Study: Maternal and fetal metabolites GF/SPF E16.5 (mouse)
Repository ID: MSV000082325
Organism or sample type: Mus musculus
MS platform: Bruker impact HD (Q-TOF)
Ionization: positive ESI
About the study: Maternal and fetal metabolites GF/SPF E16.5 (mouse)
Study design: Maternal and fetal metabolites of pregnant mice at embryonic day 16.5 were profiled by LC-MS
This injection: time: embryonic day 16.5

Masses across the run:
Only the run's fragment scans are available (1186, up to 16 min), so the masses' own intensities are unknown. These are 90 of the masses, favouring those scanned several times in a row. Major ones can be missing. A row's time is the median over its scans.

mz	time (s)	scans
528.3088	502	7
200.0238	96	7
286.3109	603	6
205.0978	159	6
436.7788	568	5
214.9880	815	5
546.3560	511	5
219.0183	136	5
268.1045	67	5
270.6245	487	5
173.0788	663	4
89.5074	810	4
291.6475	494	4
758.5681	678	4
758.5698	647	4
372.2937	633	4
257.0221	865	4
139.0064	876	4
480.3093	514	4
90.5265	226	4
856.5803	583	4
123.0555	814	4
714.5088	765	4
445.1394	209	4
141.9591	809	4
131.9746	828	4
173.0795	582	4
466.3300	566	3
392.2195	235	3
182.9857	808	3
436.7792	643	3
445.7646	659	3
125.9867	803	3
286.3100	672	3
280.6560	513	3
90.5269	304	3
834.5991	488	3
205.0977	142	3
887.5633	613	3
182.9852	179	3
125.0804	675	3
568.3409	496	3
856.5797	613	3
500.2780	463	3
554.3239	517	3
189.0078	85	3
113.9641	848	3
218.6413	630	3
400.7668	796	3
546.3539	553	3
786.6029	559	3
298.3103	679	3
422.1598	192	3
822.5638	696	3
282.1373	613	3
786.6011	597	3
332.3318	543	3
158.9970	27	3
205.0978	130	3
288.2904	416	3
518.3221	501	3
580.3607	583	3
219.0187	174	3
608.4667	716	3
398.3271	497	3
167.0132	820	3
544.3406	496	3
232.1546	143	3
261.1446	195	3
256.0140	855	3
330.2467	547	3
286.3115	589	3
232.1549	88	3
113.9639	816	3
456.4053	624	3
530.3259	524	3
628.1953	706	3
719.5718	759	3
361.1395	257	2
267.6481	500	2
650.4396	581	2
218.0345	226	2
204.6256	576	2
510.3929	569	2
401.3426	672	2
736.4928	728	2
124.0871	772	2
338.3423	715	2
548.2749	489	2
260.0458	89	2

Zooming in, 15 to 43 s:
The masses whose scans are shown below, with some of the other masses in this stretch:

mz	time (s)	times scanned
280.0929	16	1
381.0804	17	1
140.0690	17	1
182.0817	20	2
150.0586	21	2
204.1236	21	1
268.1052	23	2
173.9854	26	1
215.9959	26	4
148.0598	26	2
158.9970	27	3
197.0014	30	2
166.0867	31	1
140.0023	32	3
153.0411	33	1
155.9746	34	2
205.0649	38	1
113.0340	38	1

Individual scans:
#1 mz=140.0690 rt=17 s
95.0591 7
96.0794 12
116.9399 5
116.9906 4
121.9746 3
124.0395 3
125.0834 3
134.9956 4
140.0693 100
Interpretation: Neutral losses: CO2 to 96.0794. Formula: undetermined. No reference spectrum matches.

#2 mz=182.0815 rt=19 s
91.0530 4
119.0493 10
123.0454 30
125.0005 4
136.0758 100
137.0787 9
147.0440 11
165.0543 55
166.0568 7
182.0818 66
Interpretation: C9H11NO3, seen as [M+H]+. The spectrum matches Tyrosine, Oc1ccc(CC(N)C(=O)O)cc1 (MSI level 2). Stereochemistry is not determined.
Fragment ions: 182.0818 = precursor | 165.0543 = C9H9O3+ | 147.0440 = C9H7O2+ | 136.0758 = C8H10NO+ | 123.0454 = C7H7O2+ | 119.0493 = C8H7O+

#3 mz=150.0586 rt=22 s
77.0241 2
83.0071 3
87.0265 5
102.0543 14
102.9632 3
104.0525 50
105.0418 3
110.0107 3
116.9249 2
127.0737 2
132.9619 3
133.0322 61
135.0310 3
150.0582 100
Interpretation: C5H12NO2S+; most likely C5H11NO2S as [M+H]+. No structure assigned. This scan alone may not settle the call.
Fragment ions: 150.0582 = precursor | 133.0322 = C5H9O2S+ | 104.0525 = C4H10NS+ | 87.0265 = C4H7S+
Candidates for C5H11NO2S [M+H]+, with the chance of each: Methionine, CSCCC(N)C(=O)O: 0.35 | not listed: 0.65

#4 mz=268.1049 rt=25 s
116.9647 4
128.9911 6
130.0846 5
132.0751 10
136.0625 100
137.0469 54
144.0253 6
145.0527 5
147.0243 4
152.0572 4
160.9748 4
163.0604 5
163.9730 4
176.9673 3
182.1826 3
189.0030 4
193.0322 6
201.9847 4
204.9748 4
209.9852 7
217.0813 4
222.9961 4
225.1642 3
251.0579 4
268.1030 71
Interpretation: Neutral losses: C5H8O4 to 136.0625. Formula: undetermined. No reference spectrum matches.

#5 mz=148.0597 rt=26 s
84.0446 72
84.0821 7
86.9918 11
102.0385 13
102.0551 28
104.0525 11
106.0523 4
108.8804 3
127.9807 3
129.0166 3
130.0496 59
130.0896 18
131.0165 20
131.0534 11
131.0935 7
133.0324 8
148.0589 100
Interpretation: Neutral losses: H2O to 130.0496, CH2O2 to 102.0551, CH2O2 + H2O to 84.0446. Formula: undetermined. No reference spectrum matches.

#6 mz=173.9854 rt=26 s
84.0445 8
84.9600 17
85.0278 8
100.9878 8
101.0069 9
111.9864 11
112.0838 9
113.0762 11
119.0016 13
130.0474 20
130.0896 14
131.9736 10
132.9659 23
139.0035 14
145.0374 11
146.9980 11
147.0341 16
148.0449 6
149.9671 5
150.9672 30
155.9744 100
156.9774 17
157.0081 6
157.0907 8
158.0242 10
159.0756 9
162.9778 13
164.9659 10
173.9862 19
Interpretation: Best ion formula, uncertain: C5H4NO4S+. This scan alone may not settle the call. Some main peaks are unassigned, so the spectrum may be mixed.

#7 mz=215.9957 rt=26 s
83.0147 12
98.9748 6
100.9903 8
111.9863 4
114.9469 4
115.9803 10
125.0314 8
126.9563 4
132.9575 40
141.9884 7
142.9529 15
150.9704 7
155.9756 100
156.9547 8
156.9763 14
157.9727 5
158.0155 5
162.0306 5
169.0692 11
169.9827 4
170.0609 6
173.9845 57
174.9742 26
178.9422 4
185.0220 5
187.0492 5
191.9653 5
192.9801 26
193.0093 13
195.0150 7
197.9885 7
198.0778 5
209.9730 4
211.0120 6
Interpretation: Likely inorganic or metal-containing ion. This scan alone may not settle the call.

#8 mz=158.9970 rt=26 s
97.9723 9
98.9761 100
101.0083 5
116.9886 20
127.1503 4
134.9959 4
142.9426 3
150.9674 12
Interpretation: Likely inorganic or metal-containing ion.

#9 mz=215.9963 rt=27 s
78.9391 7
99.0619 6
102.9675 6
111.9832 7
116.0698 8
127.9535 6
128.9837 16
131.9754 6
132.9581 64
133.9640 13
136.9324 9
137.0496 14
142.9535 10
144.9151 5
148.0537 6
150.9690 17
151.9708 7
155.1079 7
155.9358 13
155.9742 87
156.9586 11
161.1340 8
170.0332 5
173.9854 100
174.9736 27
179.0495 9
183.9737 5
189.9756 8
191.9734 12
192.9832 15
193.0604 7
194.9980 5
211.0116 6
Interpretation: Likely inorganic or metal-containing ion.

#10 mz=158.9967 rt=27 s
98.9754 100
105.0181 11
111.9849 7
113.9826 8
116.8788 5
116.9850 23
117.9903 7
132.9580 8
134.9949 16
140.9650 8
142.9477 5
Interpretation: Likely inorganic or metal-containing ion.

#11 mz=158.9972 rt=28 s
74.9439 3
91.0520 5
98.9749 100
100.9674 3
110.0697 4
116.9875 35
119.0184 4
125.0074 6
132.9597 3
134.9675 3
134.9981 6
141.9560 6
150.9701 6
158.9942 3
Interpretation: Likely inorganic or metal-containing ion.

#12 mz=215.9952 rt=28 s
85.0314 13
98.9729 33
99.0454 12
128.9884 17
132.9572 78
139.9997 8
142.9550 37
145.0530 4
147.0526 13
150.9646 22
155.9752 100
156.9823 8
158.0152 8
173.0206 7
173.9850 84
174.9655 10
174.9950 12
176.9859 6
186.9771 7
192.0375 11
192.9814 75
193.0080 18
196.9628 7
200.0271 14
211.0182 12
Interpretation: Likely inorganic or metal-containing ion.

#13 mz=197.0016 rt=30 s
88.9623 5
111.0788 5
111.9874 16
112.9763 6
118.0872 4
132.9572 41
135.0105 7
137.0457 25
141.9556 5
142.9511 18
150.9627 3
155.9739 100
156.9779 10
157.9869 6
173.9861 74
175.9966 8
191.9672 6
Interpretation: Likely inorganic or metal-containing ion.

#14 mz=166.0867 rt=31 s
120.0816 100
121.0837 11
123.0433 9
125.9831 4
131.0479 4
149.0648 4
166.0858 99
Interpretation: Likely Phenylalanine, NC(Cc1ccccc1)C(=O)O (C9H11NO2, [M+H]+). This scan alone may not settle the call.
Fragment ions: 166.0858 = precursor | 120.0816 = C8H10N+ phenylalanine immonium
Candidates for C9H11NO2 [M+H]+, with the chance of each: Phenylalanine, NC(Cc1ccccc1)C(=O)O: 0.80 | not listed: 0.20

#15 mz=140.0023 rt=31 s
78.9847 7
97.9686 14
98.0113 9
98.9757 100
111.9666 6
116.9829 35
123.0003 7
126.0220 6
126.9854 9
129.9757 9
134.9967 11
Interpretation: Likely inorganic or metal-containing ion.

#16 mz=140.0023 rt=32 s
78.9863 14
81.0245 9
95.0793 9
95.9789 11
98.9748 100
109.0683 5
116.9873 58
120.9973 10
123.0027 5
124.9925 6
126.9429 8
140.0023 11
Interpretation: Reads as calcium adduct ion (CaC4H6NO2+).

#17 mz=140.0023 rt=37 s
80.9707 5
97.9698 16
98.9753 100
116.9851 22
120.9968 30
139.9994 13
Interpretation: Likely inorganic or metal-containing ion.

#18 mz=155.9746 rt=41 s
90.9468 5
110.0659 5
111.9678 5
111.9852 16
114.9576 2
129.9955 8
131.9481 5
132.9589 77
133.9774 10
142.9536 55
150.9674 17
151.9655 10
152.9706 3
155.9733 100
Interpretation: Likely inorganic or metal-containing ion.

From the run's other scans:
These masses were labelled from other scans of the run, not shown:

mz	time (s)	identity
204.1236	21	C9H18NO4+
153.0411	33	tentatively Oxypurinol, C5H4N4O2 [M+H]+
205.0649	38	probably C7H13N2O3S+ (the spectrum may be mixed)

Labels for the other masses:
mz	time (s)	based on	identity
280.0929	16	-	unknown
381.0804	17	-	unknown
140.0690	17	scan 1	unknown
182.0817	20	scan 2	putatively Tyrosine, C9H11NO3 [M+H]+
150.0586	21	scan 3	probably C5H11NO2S [M+H]+
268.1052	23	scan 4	unknown
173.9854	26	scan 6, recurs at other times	tentatively C5H4NO4S+ (the spectrum may be mixed) (perhaps background, or a peak's tail)
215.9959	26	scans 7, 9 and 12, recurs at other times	probably an inorganic or metal-containing ion (perhaps background, or a peak's tail)
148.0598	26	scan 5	unknown
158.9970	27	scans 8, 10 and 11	probably an inorganic or metal-containing ion
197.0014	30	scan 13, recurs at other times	probably an inorganic or metal-containing ion (perhaps background, or a peak's tail)
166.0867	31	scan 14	likely Phenylalanine, C9H11NO2 [M+H]+
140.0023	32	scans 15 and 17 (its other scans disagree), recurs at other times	probably an inorganic or metal-containing ion (perhaps background, or a peak's tail)
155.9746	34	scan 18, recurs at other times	probably an inorganic or metal-containing ion (perhaps background, or a peak's tail)
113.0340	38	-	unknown